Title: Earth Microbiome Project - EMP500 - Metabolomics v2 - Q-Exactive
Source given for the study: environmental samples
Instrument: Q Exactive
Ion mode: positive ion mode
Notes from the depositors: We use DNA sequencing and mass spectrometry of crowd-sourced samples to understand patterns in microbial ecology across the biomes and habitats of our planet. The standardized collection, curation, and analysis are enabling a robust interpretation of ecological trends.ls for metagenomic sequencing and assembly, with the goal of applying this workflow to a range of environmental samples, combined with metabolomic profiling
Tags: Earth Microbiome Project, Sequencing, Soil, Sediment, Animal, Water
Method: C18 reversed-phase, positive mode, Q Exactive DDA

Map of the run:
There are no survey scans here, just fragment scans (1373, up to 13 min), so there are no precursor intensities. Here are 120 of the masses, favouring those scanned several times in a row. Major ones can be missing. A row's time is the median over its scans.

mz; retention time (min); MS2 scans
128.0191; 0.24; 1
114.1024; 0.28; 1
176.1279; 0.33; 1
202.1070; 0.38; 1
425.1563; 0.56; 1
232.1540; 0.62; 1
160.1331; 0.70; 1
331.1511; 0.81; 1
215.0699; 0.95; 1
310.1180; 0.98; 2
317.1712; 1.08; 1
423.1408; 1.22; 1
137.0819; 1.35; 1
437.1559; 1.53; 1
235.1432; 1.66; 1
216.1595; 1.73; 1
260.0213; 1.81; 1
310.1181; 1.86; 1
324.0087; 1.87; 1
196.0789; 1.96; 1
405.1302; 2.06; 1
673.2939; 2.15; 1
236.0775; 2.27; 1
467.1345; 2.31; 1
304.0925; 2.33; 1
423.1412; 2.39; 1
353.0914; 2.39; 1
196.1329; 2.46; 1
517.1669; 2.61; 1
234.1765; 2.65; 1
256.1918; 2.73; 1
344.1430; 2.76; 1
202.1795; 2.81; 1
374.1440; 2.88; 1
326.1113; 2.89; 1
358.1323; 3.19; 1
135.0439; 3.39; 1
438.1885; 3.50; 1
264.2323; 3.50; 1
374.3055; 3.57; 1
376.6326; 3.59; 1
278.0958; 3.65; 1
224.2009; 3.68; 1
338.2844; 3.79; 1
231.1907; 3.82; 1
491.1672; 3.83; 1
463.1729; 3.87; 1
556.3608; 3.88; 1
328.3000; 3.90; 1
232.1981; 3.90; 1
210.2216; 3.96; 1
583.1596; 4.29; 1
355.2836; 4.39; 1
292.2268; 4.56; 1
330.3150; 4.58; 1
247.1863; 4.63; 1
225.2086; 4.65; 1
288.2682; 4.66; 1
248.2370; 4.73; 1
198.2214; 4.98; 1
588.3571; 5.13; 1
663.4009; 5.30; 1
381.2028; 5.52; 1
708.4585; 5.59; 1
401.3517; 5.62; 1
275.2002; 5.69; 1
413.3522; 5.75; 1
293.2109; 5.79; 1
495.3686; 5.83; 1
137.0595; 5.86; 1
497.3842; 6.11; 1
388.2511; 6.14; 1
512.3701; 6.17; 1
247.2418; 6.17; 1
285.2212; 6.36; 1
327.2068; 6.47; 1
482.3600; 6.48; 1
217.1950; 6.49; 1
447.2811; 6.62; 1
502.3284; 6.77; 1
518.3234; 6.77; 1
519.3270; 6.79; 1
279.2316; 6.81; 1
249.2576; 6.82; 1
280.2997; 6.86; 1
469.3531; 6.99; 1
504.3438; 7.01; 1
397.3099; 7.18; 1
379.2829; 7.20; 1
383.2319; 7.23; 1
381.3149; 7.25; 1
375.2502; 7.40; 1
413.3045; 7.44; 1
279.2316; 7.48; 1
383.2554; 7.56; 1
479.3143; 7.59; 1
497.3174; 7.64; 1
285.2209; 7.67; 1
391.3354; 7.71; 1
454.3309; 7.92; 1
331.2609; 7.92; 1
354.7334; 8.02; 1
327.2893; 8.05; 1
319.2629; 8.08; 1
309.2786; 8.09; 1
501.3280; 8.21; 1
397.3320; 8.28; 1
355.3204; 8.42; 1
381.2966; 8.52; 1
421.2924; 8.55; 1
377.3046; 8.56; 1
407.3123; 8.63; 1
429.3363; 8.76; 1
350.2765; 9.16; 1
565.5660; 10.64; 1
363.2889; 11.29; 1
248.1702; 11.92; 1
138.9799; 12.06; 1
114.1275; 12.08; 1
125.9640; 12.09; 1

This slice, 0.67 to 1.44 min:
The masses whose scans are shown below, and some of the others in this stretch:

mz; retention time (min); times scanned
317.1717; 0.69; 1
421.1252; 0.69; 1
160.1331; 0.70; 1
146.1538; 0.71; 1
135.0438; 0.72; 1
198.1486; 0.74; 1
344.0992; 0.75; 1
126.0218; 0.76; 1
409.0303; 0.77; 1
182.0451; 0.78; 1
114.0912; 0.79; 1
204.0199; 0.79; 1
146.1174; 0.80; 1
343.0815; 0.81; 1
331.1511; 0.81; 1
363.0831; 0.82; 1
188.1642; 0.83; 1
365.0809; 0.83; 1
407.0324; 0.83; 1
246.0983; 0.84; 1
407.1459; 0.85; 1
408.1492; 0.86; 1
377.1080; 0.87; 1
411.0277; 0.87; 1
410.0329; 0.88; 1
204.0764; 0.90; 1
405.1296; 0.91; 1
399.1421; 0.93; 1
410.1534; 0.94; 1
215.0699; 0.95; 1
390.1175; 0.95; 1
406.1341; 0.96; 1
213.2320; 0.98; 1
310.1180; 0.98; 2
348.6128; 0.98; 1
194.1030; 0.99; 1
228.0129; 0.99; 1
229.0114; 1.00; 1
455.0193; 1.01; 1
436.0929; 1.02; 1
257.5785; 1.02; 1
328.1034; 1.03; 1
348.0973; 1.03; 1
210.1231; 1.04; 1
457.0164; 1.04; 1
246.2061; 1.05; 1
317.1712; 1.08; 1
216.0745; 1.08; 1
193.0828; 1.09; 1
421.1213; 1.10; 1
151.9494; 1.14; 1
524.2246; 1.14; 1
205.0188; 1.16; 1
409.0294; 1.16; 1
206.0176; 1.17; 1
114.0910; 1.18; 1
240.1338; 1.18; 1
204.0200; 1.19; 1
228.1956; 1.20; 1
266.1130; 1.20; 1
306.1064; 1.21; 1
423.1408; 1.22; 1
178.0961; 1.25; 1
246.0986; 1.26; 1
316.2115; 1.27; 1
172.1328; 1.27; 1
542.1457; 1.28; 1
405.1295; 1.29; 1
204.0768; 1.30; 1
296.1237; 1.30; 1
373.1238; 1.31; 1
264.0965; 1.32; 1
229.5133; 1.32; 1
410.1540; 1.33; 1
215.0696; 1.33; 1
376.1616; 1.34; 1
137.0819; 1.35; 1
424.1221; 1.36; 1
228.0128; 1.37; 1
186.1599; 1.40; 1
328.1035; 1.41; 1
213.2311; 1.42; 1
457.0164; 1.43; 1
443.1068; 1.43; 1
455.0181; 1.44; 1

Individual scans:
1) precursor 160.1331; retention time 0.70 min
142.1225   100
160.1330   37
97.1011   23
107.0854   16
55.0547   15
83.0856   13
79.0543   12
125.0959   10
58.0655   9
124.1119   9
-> Ion formula C8H18NO2+; adduct and structure open. Confidence 1.00.
Fragment ions: 160.1330: C8H18NO2+ (precursor); 142.1225: C8H16NO+ (loss of H2O); 125.0959: C8H13O+ (loss of H2O + NH3); 124.1119: C8H14N+ (loss of 2 H2O); 107.0854: C8H11+ (loss of 2 H2O + NH3); 97.1011: C7H13+ (loss of CH5NO2); 83.0856: C6H11+ (loss of C2H7NO2); 79.0543: C6H7+; 58.0655: C3H8N+; 55.0547: C4H7+

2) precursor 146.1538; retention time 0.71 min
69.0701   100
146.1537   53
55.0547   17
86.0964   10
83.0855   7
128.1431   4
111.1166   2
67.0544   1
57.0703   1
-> Ion formula C8H20NO+; adduct and structure open. Confidence 1.00.
Fragment ions: 146.1537: C8H20NO+ (precursor); 86.0964: C5H12N+ (loss of C3H8O); 83.0855: C6H11+; 69.0701: C5H9+; 55.0547: C4H7+

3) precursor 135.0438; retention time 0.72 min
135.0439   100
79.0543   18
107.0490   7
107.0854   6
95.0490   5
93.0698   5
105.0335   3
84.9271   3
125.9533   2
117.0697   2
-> Ion formula C8H7O2+; adduct and structure open. Confidence 0.93.
Fragment ions: 135.0439: C8H7O2+ (precursor); 107.0490: C7H7O+ (loss of CO); 105.0335: C7H5O+ (loss of CH2O); 79.0543: C6H7+ (loss of C2O2)

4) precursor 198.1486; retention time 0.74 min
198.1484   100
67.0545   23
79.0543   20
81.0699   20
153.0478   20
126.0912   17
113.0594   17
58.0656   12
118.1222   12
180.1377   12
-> Best ion formula, uncertain: C11H20NO2+. Confidence 0.73.
Fragment ions: 198.1484: C11H20NO2+ (precursor); 180.1377: C11H18NO+ (loss of H2O); 126.0912: C7H12NO+ (loss of C4H8O); 118.1222: C6H16NO+ (loss of C5H4O); 113.0594: C6H9O2+ (loss of C5H11N); 81.0699: C6H9+; 79.0543: C6H7+; 67.0545: C5H7+; 58.0656: C3H8N+

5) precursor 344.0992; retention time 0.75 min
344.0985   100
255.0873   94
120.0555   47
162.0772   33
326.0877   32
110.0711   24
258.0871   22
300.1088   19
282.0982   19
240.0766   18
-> Best ion formula, uncertain: C15H14N5O5+. Confidence 0.53.
Fragment ions: 344.0985: C15H14N5O5+ (precursor); 326.0877: C15H12N5O4+ (loss of H2O); 300.1088: C14H14N5O3+ (loss of CO2); 282.0982: C14H12N5O2+ (loss of CH2O3); 258.0871: C13H12N3O3+ (loss of C2H2N2O2); 255.0873: C13H11N4O2+ (loss of C2H3NO3); 240.0766: C13H10N3O2+; 162.0772: C7H8N5+; 120.0555: C6H6N3+; 110.0711: C5H8N3+

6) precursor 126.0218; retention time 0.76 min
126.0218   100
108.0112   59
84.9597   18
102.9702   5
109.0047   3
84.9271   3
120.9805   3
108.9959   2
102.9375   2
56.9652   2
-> Taurine, NCCS(=O)(=O)O or a close isomer (C2H7NO3S, [M+H]+). Confidence 0.92.
Fragment ions: 126.0218: C2H8NO3S+ (precursor); 108.0112: C2H6NO2S+ (loss of H2O)
Ranked candidates for C2H7NO3S [M+H]+: Taurine, NCCS(=O)(=O)O, p=47%; none of these, p=53%

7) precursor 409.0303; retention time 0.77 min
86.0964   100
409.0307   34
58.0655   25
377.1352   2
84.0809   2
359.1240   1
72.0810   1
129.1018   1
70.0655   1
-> Fragments with one fitting formula: 86.0964 C5H12N+, 58.0655 C3H8N+. Often a marker: 86.0964 (leucine or isoleucine immonium); isomers are possible. No formula scored well. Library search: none.

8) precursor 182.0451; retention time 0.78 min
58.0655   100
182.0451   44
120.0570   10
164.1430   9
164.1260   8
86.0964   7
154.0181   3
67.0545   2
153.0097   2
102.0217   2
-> Tentative formulas, best first: C8H8NO4+, score 0.67. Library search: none.

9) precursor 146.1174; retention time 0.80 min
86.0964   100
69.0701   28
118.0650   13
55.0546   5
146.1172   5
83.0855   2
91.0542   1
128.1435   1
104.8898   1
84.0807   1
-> Ion formula C7H16NO2+; adduct and structure open. Confidence 1.00.
Fragment ions: 146.1172: C7H16NO2+ (precursor); 86.0964: C5H12N+ (loss of C2H4O2); 69.0701: C5H9+ (loss of C2H7NO2); 55.0546: C4H7+ (loss of C3H9NO2)

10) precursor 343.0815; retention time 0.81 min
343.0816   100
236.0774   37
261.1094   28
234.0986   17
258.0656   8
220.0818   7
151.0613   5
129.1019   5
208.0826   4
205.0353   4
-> Fragments with one fitting formula: 151.0613 C6H7N4O+, 129.1019 C6H13N2O+. No formula scored well. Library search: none.

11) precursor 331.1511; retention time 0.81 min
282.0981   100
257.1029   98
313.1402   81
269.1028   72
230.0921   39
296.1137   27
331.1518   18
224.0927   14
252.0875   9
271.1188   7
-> Best formula C15H18N6O3 as [M+H]+; not identified further.
Fragment ions: 331.1518: C15H19N6O3+ (precursor); 313.1402: C15H17N6O2+ (loss of H2O); 296.1137: C15H14N5O2+ (loss of H2O + NH3); 282.0981: C14H12N5O2+; 271.1188: C14H15N4O2+ (loss of CH4N2O); 269.1028: C14H13N4O2+ (loss of CH6N2O); 257.1029: C13H13N4O2+ (loss of C2H6N2O); 252.0875: C13H10N5O+; 230.0921: C12H12N3O2+; 224.0927: C12H10N5+

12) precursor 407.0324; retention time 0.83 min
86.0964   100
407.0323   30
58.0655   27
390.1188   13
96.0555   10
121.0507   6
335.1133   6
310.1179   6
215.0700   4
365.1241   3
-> Likely formula C15H24Br2N2O ([M+H]+, ion C15H25Br2N2O+). This scan alone may not settle the call. Confidence 0.70.
Fragment ions: 407.0323: C15H25Br2N2O+ (precursor); 86.0964: C5H12N+; 58.0655: C3H8N+
Ranked candidates for C15H24Br2N2O [M+H]+: Aplysamine-1, CN(C)CCCOc1c(Br)cc(CCN(C)C)cc1Br, p=27%; CCC(N)Cc1cc(Br)c(OCCCN(C)C)c(Br)c1, p=3%; none of these, p=70%

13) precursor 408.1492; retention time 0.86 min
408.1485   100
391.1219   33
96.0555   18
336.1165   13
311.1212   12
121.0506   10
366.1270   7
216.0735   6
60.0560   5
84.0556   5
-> Precursor loses NH3 to 391.1219. Fragments with one fitting formula: 121.0506 C5H5N4+, 96.0555 C4H6N3+, 84.0556 C3H6N3+. Tentative formulas, best first: C15H23N5NaO7+, score 0.30. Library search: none.

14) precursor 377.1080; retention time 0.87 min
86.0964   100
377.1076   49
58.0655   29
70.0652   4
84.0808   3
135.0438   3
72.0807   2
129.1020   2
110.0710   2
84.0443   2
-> Fragments with one fitting formula: 86.0964 C5H12N+, 58.0655 C3H8N+. Often a marker: 86.0964 (leucine or isoleucine immonium); isomers are possible. No formula scored well. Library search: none.

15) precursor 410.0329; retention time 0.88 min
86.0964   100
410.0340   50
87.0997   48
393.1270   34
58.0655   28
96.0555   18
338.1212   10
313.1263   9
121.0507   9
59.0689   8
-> Fragments with one fitting formula: 121.0507 C5H5N4+, 96.0555 C4H6N3+, 86.0964 C5H12N+, 58.0655 C3H8N+. Often a marker: 86.0964 (leucine or isoleucine immonium); isomers are possible. No formula scored well. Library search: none.

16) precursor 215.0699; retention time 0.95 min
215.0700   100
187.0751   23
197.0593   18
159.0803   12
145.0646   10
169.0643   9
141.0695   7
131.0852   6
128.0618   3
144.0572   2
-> Ion formula C13H11O3+; adduct and structure open. Confidence 1.00.
Fragment ions: 215.0700: C13H11O3+ (precursor); 197.0593: C13H9O2+ (loss of H2O); 187.0751: C12H11O2+ (loss of CO); 169.0643: C12H9O+ (loss of CH2O2); 159.0803: C11H11O+ (loss of C2O2); 145.0646: C10H9O+ (loss of C3H2O2); 141.0695: C11H9+ (loss of C2H2O3); 131.0852: C10H11+ (loss of C3O3); 128.0618: C10H8+•

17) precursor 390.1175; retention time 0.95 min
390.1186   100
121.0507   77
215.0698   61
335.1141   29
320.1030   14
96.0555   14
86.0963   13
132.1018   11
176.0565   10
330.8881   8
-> Fragments with one fitting formula: 132.1018 C6H14NO2+, 121.0507 C5H5N4+, 96.0555 C4H6N3+, 86.0963 C5H12N+. Often a marker: 86.0963 (leucine or isoleucine immonium); isomers are possible. No formula scored well. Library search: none.

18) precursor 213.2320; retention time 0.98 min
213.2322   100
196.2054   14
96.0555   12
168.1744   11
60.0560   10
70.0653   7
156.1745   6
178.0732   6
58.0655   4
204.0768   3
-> Tentatively CCCCCC=CCCCNCCCN or a related isomer (C13H28N2, [M+H]+). This scan alone may not settle the call. Confidence 0.52.
Fragment ions: 213.2322: C13H29N2+ (precursor); 196.2054: C13H26N+ (loss of NH3); 168.1744: C11H22N+ (loss of C2H7N); 156.1745: C10H22N+ (loss of C3H7N); 70.0653: C4H8N+; 58.0655: C3H8N+

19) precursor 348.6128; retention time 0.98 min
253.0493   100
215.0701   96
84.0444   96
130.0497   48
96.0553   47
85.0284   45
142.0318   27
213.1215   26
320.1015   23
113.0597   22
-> Fragments with one fitting formula: 130.0497 C5H8NO3+, 113.0597 C6H9O2+, 96.0553 C4H6N3+, 85.0284 C4H5O2+, 84.0444 C4H6NO+. Often a marker: 84.0444 (glutamate or glutamine fragment); isomers are possible. No formula scored well. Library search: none.

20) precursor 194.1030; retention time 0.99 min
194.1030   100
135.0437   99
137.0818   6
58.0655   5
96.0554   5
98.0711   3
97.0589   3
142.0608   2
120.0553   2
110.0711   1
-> Fragments with one fitting formula: 137.0818 C6H9N4+, 58.0655 C3H8N+. No formula scored well. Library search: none.

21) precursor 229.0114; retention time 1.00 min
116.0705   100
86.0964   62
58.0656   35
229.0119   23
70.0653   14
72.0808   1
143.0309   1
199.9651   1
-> No formula scored well. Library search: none.

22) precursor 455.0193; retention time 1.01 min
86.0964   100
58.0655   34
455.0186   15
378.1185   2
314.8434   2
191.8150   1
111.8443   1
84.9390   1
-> Fragments with one fitting formula: 86.0964 C5H12N+, 58.0655 C3H8N+. Often a marker: 86.0964 (leucine or isoleucine immonium); isomers are possible. No formula scored well. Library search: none.

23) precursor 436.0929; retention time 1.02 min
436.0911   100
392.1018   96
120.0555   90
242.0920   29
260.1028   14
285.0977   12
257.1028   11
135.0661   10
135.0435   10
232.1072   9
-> Precursor loses CO2 to 392.1018. Fragments with one fitting formula: 135.0661 C6H7N4+, 120.0555 C6H6N3+. No formula scored well. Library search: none.

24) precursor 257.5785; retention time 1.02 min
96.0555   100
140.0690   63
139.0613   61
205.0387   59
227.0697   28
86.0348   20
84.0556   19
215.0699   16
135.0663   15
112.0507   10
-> No formula scored well. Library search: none.

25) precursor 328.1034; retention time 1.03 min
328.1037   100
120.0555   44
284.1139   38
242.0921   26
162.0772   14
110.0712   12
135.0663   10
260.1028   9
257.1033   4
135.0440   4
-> Likely formula C15H13N5O4 ([M+H]+, ion C15H14N5O4+). Confidence 0.98.
Fragment ions: 328.1037: C15H14N5O4+ (precursor); 284.1139: C14H14N5O2+ (loss of CO2); 260.1028: C13H14N3O3+ (loss of C2N2O); 257.1033: C13H13N4O2+ (loss of C2HNO2); 242.0921: C13H12N3O2+ (loss of C2H2N2O2); 162.0772: C7H8N5+; 135.0663: C6H7N4+; 135.0440: C8H7O2+; 120.0555: C6H6N3+; 110.0712: C5H8N3+

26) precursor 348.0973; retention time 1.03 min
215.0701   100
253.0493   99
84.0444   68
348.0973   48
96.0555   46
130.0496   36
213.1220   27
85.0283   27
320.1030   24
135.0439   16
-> Formula C19H13N3O4 ([M+H]+), rings plus double bonds: 15. No structure assigned.
Fragment ions: 348.0973: C19H14N3O4+ (precursor); 320.1030: C18H14N3O3+ (loss of CO); 253.0493: C15H9O4+ (loss of C4H5N3); 215.0701: C13H11O3+; 135.0439: C8H7O2+; 96.0555: C4H6N3+; 85.0283: C4H5O2+; 84.0444: C4H6NO+

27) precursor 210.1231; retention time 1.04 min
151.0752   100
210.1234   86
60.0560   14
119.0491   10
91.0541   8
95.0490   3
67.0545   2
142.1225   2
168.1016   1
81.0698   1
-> Likely formula C10H15N3O2 ([M+H]+, ion C10H16N3O2+). Confidence 0.93.
Fragment ions: 210.1234: C10H16N3O2+ (precursor); 151.0752: C9H11O2+ (loss of CH5N3); 119.0491: C8H7O+ (loss of C2H9N3O); 91.0541: C7H7+
Ranked candidates for C10H15N3O2 [M+H]+: COc1cc(CCNC(=N)N)ccc1O (in silico), p=22%; none of these, p=78%

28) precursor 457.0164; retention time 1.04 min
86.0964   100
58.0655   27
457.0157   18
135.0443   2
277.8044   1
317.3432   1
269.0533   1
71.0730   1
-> Fragments with one fitting formula: 86.0964 C5H12N+, 58.0655 C3H8N+. Often a marker: 86.0964 (leucine or isoleucine immonium); isomers are possible. Tentative formulas, best first: C11H15N4O12P2+, score 0.14. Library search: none.

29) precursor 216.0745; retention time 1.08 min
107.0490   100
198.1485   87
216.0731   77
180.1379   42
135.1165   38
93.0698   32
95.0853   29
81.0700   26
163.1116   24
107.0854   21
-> Fragments with one fitting formula: 107.0490 C7H7O+, 95.0853 C7H11+, 93.0698 C7H9+, 81.0700 C6H9+. No formula scored well. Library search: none.

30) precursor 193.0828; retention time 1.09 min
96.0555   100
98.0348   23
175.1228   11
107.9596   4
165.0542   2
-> Fragments with one fitting formula: 98.0348 C3H4N3O+, 96.0555 C4H6N3+. No formula scored well. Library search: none.

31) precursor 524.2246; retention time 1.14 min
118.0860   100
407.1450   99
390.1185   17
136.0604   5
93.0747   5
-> Fragments with one fitting formula: 118.0860 C5H12NO2+. Tentative formulas, best first: C27H35NNaO8+, score 0.17. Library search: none.

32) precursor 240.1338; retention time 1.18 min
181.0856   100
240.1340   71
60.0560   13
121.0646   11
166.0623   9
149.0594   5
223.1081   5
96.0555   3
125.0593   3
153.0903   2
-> Likely formula C11H17N3O3 ([M+H]+, ion C11H18N3O3+). Confidence 0.94.
Fragment ions: 240.1340: C11H18N3O3+ (precursor); 223.1081: C11H15N2O3+ (loss of NH3); 181.0856: C10H13O3+ (loss of CH5N3); 149.0594: C9H9O2+ (loss of C2H9N3O); 121.0646: C8H9O+

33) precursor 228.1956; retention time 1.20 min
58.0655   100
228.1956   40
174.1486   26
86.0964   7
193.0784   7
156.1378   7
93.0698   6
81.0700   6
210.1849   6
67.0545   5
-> Ion formula C13H26NO2+; adduct and structure open. Confidence 0.93.
Fragment ions: 228.1956: C13H26NO2+ (precursor); 210.1849: C13H24NO+ (loss of H2O); 174.1486: C9H20NO2+ (loss of C4H6); 156.1378: C9H18NO+ (loss of C4H8O); 93.0698: C7H9+; 86.0964: C5H12N+; 81.0700: C6H9+; 67.0545: C5H7+; 58.0655: C3H8N+

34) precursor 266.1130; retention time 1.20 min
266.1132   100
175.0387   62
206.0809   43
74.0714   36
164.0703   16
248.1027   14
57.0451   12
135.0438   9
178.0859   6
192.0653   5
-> Likely formula C12H15N3O4 ([M+H]+, ion C12H16N3O4+). Confidence 0.95.
Fragment ions: 266.1132: C12H16N3O4+ (precursor); 248.1027: C12H14N3O3+ (loss of H2O); 206.0809: C11H12NO3+ (loss of CH4N2O); 192.0653: C10H10NO3+ (loss of C2H6N2O); 178.0859: C10H12NO2+ (loss of C2H4N2O2); 175.0387: C10H7O3+ (loss of C2H9N3O); 164.0703: C9H10NO2+; 135.0438: C8H7O2+; 57.0451: C2H5N2+

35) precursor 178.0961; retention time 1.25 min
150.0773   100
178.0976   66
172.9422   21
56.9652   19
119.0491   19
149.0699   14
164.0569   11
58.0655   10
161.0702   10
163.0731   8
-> Precursor loses NH3 to 161.0702. Fragments with one fitting formula: 150.0773 C6H8N5+, 58.0655 C3H8N+. No formula scored well. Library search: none.

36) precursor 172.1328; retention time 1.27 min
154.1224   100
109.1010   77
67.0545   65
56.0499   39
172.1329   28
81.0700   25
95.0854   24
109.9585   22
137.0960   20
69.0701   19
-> Likely formula C9H17NO2 ([M+H]+, ion C9H18NO2+). Confidence 0.75.
Fragment ions: 172.1329: C9H18NO2+ (precursor); 154.1224: C9H16NO+ (loss of H2O); 137.0960: C9H13O+ (loss of H2O + NH3); 109.1010: C8H13+ (loss of CH5NO2); 95.0854: C7H11+ (loss of C2H7NO2); 81.0700: C6H9+ (loss of C3H9NO2); 69.0701: C5H9+; 67.0545: C5H7+; 56.0499: C3H6N+

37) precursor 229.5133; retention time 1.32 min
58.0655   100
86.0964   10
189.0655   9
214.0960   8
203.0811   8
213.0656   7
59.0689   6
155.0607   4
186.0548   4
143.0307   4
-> No formula scored well. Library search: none.

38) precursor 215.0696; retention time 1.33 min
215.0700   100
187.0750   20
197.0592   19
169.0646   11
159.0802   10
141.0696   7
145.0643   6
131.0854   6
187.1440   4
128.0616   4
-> Precursor ion composition C13H11O3+; no structure assigned.
Fragment ions: 215.0700: C13H11O3+ (precursor); 197.0592: C13H9O2+ (loss of H2O); 187.0750: C12H11O2+ (loss of CO); 169.0646: C12H9O+ (loss of CH2O2); 159.0802: C11H11O+ (loss of C2O2); 145.0643: C10H9O+ (loss of C3H2O2); 141.0696: C11H9+ (loss of C2H2O3); 131.0854: C10H11+ (loss of C3O3); 128.0616: C10H8+•

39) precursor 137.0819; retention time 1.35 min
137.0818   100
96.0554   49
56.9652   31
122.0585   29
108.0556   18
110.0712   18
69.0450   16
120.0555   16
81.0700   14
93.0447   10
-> Ion formula C6H9N4+; adduct and structure open. Confidence 1.00.
Fragment ions: 137.0818: C6H9N4+ (precursor); 122.0585: C5H6N4+•; 120.0555: C6H6N3+ (loss of NH3); 110.0712: C5H8N3+ (loss of HCN); 108.0556: C5H6N3+ (loss of CH3N); 96.0554: C4H6N3+ (loss of C2H3N); 93.0447: C5H5N2+ (loss of CH4N2); 69.0450: C3H5N2+ (loss of C3H4N2)

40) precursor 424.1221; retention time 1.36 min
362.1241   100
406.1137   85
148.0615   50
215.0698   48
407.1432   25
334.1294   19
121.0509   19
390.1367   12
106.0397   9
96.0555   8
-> Fragments with one fitting formula: 148.0615 C6H6N5+, 121.0509 C5H5N4+, 106.0397 C5H4N3+, 96.0555 C4H6N3+. No formula scored well. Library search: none.

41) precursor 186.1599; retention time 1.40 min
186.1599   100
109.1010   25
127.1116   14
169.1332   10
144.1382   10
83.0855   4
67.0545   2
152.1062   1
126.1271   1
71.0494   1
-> Likely formula C9H19N3O ([M+H]+, ion C9H20N3O+). Confidence 0.99.
Fragment ions: 186.1599: C9H20N3O+ (precursor); 169.1332: C9H17N2O+ (loss of NH3); 144.1382: C8H18NO+ (loss of CH2N2); 127.1116: C8H15O+ (loss of CH5N3); 126.1271: C8H16N+ (loss of CH4N2O); 109.1010: C8H13+ (loss of CH7N3O); 83.0855: C6H11+; 71.0494: C4H7O+; 67.0545: C5H7+
Ranked candidates for C9H19N3O [M+H]+: 2-(7-oxooctyl)guanidine, CC(=O)CCCCCCN=C(N)N, p=45%; none of these, p=55%

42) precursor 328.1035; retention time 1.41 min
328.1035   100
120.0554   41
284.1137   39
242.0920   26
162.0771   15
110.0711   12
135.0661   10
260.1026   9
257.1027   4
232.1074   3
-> Likely formula C15H13N5O4 ([M+H]+, ion C15H14N5O4+). Confidence 0.98.
Fragment ions: 328.1035: C15H14N5O4+ (precursor); 284.1137: C14H14N5O2+ (loss of CO2); 260.1026: C13H14N3O3+ (loss of C2N2O); 257.1027: C13H13N4O2+ (loss of C2HNO2); 242.0920: C13H12N3O2+ (loss of C2H2N2O2); 232.1074: C12H14N3O2+ (loss of C3N2O2); 162.0771: C7H8N5+; 135.0661: C6H7N4+; 120.0554: C6H6N3+; 110.0711: C5H8N3+

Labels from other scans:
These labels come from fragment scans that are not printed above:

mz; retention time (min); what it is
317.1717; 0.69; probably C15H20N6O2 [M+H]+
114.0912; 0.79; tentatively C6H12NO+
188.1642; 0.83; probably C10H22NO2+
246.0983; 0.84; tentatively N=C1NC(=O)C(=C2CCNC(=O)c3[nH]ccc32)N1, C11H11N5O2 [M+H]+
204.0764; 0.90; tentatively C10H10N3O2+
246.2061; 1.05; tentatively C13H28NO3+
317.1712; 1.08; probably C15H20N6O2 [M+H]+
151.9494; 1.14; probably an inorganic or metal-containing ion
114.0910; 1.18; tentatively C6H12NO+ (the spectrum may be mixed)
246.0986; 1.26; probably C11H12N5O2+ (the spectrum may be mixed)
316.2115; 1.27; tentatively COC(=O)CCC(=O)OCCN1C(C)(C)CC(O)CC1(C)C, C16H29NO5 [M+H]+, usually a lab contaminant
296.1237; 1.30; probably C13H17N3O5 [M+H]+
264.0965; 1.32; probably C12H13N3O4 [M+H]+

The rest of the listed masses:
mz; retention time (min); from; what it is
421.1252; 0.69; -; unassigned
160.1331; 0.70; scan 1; C8H18NO2+
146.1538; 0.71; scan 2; C8H20NO+
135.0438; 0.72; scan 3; C8H7O2+
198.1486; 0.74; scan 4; tentatively C11H20NO2+
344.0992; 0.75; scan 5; tentatively C15H14N5O5+
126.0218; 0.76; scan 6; Taurine or an isomer, C2H7NO3S [M+H]+
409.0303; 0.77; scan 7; unassigned
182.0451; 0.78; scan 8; unassigned
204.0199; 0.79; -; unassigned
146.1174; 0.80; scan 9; C7H16NO2+
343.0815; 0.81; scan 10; unassigned
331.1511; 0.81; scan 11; probably C15H18N6O3 [M+H]+
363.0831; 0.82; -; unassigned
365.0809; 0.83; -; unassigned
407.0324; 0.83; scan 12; probably C15H24Br2N2O [M+H]+
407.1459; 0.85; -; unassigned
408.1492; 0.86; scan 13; unassigned
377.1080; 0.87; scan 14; unassigned
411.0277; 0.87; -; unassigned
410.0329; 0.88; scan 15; unassigned
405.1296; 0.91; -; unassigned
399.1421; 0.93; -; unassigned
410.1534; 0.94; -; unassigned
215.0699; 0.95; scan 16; C13H11O3+
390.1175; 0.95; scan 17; unassigned
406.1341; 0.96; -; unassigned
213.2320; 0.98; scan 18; tentatively CCCCCC=CCCCNCCCN or an isomer, C13H28N2 [M+H]+
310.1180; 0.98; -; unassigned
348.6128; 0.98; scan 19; unassigned
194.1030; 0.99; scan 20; unassigned
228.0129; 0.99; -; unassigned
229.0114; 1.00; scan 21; unassigned
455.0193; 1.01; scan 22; unassigned
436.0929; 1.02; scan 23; unassigned
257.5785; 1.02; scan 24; unassigned
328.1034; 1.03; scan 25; probably C15H13N5O4 [M+H]+
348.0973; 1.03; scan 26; probably C19H13N3O4 [M+H]+
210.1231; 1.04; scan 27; probably C10H15N3O2 [M+H]+
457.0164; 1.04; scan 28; unassigned
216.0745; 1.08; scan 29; unassigned
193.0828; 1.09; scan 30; unassigned
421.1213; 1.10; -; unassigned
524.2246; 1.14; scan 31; unassigned
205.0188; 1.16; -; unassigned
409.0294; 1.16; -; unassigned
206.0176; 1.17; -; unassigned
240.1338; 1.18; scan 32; probably C11H17N3O3 [M+H]+
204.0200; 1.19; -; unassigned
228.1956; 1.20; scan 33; C13H26NO2+
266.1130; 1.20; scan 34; probably C12H15N3O4 [M+H]+
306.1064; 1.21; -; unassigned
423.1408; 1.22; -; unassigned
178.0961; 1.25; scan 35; unassigned
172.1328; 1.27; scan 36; probably C9H17NO2 [M+H]+
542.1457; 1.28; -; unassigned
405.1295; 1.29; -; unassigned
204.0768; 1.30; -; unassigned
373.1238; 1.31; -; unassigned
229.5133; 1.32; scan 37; unassigned
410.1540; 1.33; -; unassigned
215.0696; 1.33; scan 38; C13H11O3+
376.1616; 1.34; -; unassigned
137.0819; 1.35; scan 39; C6H9N4+
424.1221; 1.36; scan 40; unassigned
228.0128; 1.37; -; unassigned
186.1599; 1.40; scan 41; probably C9H19N3O [M+H]+
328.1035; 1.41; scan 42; probably C15H13N5O4 [M+H]+
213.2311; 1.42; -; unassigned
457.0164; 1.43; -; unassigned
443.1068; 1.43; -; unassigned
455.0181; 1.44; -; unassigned